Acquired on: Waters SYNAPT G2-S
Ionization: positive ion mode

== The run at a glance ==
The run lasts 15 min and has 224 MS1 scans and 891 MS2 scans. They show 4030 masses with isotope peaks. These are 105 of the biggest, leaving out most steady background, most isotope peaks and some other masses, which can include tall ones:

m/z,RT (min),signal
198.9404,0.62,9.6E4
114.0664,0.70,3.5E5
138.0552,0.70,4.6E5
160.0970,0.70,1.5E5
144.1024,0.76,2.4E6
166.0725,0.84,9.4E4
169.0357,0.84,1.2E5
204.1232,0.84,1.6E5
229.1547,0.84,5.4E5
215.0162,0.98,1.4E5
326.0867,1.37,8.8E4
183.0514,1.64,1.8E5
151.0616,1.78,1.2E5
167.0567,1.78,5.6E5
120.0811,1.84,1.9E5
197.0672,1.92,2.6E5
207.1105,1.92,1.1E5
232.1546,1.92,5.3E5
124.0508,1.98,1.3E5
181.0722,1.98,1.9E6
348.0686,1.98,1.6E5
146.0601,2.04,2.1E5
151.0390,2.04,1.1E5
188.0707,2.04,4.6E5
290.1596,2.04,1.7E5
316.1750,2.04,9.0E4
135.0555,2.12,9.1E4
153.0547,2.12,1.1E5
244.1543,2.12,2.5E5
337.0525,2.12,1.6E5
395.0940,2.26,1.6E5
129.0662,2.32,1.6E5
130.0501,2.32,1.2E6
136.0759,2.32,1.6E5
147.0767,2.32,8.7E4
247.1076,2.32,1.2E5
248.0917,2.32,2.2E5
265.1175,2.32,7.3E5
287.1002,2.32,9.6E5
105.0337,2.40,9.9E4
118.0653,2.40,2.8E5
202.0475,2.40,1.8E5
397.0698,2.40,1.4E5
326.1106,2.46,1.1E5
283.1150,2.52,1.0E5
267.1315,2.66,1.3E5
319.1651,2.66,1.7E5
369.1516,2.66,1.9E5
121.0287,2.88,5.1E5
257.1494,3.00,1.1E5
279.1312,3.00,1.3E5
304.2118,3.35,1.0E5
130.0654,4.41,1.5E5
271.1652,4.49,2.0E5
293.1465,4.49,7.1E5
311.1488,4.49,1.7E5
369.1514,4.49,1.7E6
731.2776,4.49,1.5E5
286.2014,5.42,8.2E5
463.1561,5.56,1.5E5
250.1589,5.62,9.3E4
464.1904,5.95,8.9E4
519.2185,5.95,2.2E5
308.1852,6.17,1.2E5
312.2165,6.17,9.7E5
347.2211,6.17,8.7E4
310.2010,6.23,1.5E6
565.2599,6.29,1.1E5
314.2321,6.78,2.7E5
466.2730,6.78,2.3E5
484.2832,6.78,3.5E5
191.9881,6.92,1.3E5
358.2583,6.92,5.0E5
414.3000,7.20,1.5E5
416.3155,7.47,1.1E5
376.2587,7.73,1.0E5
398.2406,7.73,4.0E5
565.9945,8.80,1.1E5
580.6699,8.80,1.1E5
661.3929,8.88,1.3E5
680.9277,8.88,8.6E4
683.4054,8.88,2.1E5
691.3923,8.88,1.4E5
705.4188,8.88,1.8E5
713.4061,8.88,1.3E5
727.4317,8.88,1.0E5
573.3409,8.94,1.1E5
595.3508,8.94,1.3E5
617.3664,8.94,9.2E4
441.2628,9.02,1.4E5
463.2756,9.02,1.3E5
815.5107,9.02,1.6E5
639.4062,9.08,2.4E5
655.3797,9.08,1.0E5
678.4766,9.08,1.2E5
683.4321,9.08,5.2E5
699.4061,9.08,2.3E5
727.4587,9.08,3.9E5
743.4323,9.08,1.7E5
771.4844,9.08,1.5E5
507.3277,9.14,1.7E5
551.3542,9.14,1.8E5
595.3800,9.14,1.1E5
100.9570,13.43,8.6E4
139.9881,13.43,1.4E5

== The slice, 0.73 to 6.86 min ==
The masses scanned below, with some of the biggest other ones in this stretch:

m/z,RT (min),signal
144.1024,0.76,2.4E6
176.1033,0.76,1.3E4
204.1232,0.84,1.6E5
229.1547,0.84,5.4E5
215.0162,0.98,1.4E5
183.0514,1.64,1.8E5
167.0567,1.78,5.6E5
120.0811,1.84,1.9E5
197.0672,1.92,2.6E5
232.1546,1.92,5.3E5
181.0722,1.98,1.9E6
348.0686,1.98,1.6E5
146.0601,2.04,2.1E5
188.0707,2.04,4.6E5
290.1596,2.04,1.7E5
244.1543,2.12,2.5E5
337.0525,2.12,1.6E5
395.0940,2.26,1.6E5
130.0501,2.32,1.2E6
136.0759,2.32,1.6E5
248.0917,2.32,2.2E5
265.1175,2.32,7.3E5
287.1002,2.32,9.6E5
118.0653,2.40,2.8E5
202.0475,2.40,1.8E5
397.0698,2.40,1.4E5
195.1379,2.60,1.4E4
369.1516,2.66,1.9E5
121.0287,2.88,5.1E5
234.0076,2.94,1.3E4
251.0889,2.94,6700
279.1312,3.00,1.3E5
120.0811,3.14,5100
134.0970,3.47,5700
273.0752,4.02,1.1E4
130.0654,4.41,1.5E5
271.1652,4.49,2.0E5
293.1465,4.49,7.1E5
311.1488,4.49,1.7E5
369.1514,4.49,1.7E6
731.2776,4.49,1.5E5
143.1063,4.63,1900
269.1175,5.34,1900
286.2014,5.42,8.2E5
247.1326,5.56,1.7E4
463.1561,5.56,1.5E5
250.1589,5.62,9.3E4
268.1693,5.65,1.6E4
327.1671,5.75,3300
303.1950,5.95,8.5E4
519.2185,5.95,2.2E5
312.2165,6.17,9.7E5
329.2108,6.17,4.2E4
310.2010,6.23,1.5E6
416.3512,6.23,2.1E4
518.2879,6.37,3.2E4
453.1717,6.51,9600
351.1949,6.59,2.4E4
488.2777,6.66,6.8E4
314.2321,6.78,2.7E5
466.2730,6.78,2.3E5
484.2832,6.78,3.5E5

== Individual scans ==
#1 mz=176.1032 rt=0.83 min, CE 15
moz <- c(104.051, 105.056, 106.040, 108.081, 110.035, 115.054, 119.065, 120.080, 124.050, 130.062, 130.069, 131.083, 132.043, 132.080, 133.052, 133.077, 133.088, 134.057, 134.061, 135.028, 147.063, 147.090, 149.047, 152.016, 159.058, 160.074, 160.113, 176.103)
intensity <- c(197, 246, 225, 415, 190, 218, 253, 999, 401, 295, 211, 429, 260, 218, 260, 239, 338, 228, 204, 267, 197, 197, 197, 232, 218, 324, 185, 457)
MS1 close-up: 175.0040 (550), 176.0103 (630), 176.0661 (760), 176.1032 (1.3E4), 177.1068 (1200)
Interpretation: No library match. No formula scored well. Losses from the precursor: C3H6 to 134.057, C2H6O to 130.062. Small ions: 108.081 C7H10N+.

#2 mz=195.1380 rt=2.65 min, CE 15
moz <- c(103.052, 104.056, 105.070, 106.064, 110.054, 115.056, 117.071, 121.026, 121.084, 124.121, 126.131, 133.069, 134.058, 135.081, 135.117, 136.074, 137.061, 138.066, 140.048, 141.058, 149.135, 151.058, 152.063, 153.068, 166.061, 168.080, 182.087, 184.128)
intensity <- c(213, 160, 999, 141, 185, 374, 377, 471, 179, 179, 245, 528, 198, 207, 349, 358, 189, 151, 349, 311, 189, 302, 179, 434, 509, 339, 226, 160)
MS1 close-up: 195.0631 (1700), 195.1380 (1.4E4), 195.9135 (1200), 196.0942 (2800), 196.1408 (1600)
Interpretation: Best ion formula, uncertain: C12H19O2+. Much of the strong signal is not assigned to this ion.

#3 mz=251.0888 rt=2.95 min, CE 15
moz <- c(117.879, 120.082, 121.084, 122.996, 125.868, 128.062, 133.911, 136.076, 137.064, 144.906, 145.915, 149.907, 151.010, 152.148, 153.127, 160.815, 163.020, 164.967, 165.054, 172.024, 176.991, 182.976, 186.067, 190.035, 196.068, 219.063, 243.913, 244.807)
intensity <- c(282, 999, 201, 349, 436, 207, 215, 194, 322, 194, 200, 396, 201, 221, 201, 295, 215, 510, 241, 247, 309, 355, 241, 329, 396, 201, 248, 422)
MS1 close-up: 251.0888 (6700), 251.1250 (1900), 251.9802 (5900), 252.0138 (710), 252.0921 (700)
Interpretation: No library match. No formula scored well. Losses from the precursor: CH4O to 219.063.

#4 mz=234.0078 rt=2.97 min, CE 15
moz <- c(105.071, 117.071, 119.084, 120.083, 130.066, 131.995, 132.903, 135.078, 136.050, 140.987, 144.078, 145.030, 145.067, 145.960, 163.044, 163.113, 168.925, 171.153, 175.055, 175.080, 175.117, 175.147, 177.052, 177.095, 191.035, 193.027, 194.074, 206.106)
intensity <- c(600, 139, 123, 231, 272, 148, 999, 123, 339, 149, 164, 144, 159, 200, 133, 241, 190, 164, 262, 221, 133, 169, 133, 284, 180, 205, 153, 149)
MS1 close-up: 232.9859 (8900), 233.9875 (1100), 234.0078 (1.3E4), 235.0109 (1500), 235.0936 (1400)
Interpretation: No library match. No formula scored well.

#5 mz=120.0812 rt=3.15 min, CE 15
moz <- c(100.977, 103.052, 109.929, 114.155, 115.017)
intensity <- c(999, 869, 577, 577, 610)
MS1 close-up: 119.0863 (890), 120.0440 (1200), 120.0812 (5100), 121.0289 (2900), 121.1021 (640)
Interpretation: Best ion formula, uncertain: C8H10N+. This scan alone may not settle the call. Much of the strong signal is not assigned to this ion.

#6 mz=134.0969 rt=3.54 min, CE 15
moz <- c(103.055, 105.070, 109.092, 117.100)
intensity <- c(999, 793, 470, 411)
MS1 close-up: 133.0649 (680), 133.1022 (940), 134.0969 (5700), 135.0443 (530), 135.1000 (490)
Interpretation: Composition C9H12N+; not identified further.
Assigned peaks: 105.070 C8H9+ loss of CH3N; 103.055 C8H7+ loss of CH5N

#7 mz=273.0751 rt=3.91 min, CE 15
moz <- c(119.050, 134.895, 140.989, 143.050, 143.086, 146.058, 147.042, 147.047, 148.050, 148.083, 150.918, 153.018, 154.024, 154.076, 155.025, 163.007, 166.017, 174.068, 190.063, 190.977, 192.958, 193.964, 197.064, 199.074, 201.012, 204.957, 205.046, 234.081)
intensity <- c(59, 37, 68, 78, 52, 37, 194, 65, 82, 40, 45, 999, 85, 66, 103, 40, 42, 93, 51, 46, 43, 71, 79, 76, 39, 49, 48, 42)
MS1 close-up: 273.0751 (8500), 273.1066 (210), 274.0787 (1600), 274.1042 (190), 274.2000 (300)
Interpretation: Composition C15H13O5+; not identified further.
Assigned peaks: 199.074 C13H11O2+ loss of C2H2O3; 153.018 C7H5O4+; 143.086 C11H11+; 143.050 C10H7O+; 119.050 C8H7O+

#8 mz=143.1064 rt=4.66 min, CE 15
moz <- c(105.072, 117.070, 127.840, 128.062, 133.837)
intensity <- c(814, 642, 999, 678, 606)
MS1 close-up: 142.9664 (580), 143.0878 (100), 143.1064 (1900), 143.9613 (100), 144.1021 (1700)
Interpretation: Best ion formula, uncertain: C8H15O2+. Much of the strong signal is not assigned to this ion. The spectrum may be mixed.

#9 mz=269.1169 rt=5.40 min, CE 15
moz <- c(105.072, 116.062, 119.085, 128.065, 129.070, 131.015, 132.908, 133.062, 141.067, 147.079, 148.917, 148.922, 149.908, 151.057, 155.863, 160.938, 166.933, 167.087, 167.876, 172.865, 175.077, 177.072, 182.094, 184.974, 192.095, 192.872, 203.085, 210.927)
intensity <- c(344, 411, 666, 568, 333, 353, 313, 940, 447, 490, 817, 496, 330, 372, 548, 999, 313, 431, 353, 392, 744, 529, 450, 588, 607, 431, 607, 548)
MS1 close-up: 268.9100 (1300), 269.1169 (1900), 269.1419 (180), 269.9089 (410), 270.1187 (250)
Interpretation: Best ion formula, uncertain: C17H17O3+. This scan alone may not settle the call. Much of the strong signal is not assigned to this ion. The spectrum may be mixed.

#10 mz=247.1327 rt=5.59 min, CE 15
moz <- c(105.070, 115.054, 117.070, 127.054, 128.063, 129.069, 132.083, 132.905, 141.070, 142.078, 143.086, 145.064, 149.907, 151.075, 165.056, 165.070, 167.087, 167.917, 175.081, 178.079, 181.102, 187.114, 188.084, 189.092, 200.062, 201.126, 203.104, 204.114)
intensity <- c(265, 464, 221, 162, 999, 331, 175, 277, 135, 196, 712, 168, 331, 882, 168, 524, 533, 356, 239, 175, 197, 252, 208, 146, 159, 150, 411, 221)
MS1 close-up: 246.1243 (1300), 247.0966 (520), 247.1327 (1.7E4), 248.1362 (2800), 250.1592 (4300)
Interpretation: Composition C15H19O3+; not identified further.
Assigned peaks: 201.126 C14H17O+ loss of CH2O2; 189.092 C12H13O2+ loss of C3H6O; 181.102 C14H13+; 167.087 C13H11+; 165.070 C13H9+; 151.075 C9H11O2+ loss of C6H8O; 145.064 C10H9O+; 143.086 C11H11+; 141.070 C11H9+; 129.069 C10H9+; 127.054 C10H7+; 117.070 C9H9+; 115.054 C9H7+; 105.070 C8H9+

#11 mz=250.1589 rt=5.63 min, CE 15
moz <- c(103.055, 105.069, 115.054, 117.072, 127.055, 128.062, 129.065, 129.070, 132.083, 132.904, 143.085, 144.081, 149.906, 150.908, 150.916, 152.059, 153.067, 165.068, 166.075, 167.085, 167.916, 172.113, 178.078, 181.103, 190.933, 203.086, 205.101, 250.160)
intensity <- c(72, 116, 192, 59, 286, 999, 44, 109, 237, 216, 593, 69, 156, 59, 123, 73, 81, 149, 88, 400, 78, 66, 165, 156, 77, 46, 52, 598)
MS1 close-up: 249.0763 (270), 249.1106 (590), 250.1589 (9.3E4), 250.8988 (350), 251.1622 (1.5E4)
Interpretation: Best ion formula, uncertain: C18H20N+.
Assigned peaks: 250.160 precursor; 205.101 C16H13+ loss of C2H7N; 181.103 C14H13+ loss of C4H7N; 172.113 C12H14N+ loss of C6H6; 167.085 C13H11+ loss of C5H9N; 144.081 C10H10N+; 143.085 C11H11+; 129.070 C10H9+; 127.055 C10H7+; 115.054 C9H7+; 105.069 C8H9+; 103.055 C8H7+

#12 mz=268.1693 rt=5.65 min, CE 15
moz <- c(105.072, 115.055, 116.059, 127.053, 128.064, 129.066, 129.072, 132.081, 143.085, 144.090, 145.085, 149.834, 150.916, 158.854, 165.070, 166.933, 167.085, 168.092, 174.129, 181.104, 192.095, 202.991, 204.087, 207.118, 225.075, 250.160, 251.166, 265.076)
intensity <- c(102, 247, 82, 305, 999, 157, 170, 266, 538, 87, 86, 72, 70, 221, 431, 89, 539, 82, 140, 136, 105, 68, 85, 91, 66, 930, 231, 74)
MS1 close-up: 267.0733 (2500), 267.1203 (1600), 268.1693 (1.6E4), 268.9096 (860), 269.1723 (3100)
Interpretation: Likely Azacyclonol, OC(c1ccccc1)(c1ccccc1)C1CCNCC1 (C18H21NO, [M+H]+).
Ranked candidates for C18H21NO [M+H]+: Azacyclonol, OC(c1ccccc1)(c1ccccc1)C1CCNCC1 (78%); Pipradrol, OC(c1ccccc1)(c1ccccc1)C1CCCCN1 (8%); 2-benzhydrylpiperidin-3-ol, OC1CCCNC1C(c1ccccc1)c1ccccc1 (4%); none of these (10%)
Assigned peaks: 250.160 C18H20N+ loss of H2O; 207.118 C16H15+ loss of C2H7NO; 174.129 C12H16N+ loss of C6H6O; 167.085 C13H11+; 165.070 C13H9+; 143.085 C11H11+; 132.081 C9H10N+; 127.053 C10H7+; 115.055 C9H7+

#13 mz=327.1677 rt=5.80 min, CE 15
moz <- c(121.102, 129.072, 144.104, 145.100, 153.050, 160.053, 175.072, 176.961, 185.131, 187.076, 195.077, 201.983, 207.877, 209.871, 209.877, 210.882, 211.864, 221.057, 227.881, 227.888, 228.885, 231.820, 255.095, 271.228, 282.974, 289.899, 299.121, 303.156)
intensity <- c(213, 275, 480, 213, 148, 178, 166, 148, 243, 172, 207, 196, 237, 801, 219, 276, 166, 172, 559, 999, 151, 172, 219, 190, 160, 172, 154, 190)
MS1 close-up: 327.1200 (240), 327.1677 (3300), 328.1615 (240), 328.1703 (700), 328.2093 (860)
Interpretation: Composition C17H24N2NaO3+; not identified further. This ion alone may not settle the call. Much of the strong signal is not assigned to this ion.

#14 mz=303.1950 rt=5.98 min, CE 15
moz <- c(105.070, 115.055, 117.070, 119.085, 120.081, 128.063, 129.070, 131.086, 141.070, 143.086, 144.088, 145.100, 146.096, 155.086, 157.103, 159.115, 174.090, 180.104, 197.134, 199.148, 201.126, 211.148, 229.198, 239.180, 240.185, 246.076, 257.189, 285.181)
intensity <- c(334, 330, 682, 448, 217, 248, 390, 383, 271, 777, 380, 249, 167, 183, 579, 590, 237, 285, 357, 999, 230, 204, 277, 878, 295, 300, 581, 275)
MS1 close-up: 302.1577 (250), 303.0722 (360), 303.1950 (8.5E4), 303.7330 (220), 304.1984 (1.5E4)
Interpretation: Best formula C19H26O3 as [M+H]+; not identified further.
Assigned peaks: 257.189 C18H25O+ loss of CH2O2; 239.180 C18H23+ loss of CH2O2 + H2O; 211.148 C16H19+ loss of C3H8O3; 199.148 C15H19+; 197.134 C15H17+; 157.103 C12H13+; 155.086 C12H11+; 145.100 C11H13+; 143.086 C11H11+; 141.070 C11H9+; 131.086 C10H11+; 129.070 C10H9+; 119.085 C9H11+; 117.070 C9H9+; 115.055 C9H7+; 105.070 C8H9+

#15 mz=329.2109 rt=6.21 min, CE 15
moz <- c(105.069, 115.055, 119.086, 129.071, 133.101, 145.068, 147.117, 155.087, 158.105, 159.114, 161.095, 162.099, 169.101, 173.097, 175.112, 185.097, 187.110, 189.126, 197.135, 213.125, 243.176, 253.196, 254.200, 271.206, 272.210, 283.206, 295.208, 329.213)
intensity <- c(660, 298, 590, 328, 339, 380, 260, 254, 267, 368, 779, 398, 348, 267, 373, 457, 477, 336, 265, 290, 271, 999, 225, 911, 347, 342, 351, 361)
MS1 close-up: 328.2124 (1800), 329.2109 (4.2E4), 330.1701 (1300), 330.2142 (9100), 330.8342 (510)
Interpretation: Likely formula C21H30O4 ([M+H-H2O]+, ion C21H29O3+). This ion alone may not settle the call.
Assigned peaks: 329.213 precursor; 283.206 C20H27O+ loss of CH2O2; 271.206 C19H27O+ loss of C2H2O2; 253.196 C19H25+ loss of C2H4O3; 243.176 C17H23O+ loss of C4H6O2; 189.126 C13H17O+; 185.097 C13H13O+; 175.112 C12H15O+; 173.097 C12H13O+; 169.101 C13H13+; 161.095 C11H13O+; 155.087 C12H11+; 147.117 C11H15+; 133.101 C10H13+; 129.071 C10H9+; 119.086 C9H11+; 115.055 C9H7+; 105.069 C8H9+

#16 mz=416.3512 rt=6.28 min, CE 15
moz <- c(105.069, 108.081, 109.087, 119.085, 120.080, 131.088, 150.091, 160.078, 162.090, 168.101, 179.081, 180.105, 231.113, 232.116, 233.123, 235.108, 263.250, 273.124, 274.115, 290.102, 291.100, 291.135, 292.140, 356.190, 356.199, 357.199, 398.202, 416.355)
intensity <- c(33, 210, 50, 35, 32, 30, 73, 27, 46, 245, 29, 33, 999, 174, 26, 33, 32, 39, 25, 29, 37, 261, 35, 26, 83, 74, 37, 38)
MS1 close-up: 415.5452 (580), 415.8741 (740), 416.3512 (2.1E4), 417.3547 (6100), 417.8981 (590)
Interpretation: Best ion formula, uncertain: C27H46NO2+. Much of the strong signal is not assigned to this ion.

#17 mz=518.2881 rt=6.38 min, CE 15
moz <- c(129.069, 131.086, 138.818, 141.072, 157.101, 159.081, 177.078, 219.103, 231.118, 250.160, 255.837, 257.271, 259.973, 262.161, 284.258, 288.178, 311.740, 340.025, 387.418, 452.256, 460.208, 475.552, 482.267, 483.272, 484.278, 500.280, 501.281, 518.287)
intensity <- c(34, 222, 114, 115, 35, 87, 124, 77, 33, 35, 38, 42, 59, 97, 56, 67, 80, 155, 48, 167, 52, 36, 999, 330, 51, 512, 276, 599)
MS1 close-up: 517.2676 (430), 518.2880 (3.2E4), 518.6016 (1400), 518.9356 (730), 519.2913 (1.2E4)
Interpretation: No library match. No formula scored well. Losses from the precursor: H2O to 500.280, 2 H2O to 482.267. Small ions: 131.086 C10H11+.

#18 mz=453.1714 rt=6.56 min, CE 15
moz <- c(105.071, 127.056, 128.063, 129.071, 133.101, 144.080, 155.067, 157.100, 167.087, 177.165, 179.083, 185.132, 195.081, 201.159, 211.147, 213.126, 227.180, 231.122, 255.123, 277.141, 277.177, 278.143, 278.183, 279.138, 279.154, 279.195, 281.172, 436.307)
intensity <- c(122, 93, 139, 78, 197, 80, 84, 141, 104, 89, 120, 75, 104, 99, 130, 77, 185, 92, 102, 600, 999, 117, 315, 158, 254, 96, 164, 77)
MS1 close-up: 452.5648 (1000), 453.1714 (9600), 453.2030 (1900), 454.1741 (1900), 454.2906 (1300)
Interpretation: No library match. No formula scored well. Losses from the precursor: C6H8O6 to 277.141. Small ions: 133.101 C10H13+, 129.071 C10H9+, 105.071 C8H9+.

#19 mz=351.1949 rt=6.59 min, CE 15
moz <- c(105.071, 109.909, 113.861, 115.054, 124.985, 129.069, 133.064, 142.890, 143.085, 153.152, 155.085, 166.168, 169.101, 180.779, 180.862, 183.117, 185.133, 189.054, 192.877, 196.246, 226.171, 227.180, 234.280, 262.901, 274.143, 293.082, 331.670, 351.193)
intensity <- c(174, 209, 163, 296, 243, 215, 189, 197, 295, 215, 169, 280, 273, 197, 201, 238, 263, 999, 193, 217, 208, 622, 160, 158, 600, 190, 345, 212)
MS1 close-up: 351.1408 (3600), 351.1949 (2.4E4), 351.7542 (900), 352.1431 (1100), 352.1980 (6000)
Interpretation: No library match. No formula scored well. Small ions: 115.054 C9H7+, 105.071 C8H9+.

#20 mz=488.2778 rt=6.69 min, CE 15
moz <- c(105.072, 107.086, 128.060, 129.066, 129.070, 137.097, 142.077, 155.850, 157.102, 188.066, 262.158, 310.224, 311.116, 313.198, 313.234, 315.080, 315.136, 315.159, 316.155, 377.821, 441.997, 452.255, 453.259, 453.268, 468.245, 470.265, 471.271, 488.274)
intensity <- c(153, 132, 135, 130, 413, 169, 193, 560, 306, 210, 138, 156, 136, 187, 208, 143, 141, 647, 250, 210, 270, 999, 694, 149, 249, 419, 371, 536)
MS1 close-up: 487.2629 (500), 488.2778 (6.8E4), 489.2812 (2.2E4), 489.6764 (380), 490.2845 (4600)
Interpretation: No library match. Tentative formulas, best first: C22H44NNaO7P+, score 0.18. Losses from the precursor: H2O to 470.265, 2 H2O to 452.255. Small ions: 157.102 C12H13+, 129.070 C10H9+, 107.086 C8H11+.

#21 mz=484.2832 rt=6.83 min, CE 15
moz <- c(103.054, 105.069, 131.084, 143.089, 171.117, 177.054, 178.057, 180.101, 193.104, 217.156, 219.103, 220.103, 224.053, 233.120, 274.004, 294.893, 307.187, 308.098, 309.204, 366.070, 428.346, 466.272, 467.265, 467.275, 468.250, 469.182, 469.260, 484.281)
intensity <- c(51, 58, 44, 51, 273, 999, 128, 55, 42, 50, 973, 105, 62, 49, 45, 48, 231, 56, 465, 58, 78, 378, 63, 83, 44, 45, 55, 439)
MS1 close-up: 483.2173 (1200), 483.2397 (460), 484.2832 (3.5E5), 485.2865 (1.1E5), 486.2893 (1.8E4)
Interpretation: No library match. Tentative formulas, best first: C24H42N3O5S+, score 0.50. Losses from the precursor: H2O to 466.272. Small ions: 171.117 C13H15+, 103.054 C8H7+.

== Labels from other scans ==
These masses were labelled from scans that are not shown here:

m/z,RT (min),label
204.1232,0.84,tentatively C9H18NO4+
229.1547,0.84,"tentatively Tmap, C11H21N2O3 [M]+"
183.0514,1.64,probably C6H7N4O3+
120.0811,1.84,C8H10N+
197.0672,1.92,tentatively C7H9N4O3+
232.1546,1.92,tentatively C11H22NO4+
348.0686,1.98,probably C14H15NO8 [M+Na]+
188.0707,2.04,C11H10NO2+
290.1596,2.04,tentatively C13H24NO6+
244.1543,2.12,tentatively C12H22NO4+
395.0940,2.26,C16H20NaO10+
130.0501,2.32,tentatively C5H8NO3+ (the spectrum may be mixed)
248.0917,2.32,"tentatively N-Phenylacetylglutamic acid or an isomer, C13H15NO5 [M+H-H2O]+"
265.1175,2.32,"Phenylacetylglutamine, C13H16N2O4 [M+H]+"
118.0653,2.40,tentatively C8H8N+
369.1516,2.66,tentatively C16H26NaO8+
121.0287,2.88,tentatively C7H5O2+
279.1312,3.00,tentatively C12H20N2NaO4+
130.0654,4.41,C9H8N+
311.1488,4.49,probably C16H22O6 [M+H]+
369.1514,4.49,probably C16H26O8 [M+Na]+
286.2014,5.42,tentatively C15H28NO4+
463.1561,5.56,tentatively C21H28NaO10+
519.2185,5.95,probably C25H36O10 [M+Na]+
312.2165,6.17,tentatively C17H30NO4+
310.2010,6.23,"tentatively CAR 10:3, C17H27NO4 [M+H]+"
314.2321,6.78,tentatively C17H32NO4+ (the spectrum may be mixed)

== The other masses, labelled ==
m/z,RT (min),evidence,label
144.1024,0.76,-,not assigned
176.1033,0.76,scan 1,not assigned
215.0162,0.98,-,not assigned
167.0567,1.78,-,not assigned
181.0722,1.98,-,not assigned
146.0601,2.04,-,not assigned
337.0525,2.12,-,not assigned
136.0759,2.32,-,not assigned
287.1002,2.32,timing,probably [M+Na]+ of the molecule that gives 265.1175 (Phenylacetylglutamine)
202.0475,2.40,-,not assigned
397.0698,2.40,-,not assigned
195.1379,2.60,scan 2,tentatively C12H19O2+ (the spectrum may be mixed)
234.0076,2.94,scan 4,not assigned
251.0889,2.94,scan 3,not assigned
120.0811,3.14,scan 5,tentatively C8H10N+ (the spectrum may be mixed)
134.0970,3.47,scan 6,C9H12N+
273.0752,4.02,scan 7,C15H13O5+
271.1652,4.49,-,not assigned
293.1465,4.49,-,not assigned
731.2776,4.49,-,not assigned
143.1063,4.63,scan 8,tentatively C8H15O2+ (the spectrum may be mixed)
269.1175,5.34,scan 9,tentatively C17H17O3+ (the spectrum may be mixed)
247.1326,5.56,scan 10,C15H19O3+
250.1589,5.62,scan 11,tentatively C18H20N+
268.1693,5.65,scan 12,"likely Azacyclonol, C18H21NO [M+H]+"
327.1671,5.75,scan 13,probably C17H24N2NaO3+ (the spectrum may be mixed)
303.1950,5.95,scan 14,probably C19H26O3 [M+H]+
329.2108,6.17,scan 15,probably C21H30O4 [M+H-H2O]+
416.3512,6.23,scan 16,tentatively C27H46NO2+ (the spectrum may be mixed)
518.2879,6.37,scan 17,not assigned
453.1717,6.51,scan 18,not assigned
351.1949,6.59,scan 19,not assigned
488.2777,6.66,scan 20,not assigned
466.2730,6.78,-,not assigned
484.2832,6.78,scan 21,not assigned

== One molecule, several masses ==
- At 2.32 min, 2 masses probably come from one molecule, Phenylacetylglutamine (C13H16N2O4): 265.1175 [M+H]+ and 287.1002 [M+Na]+.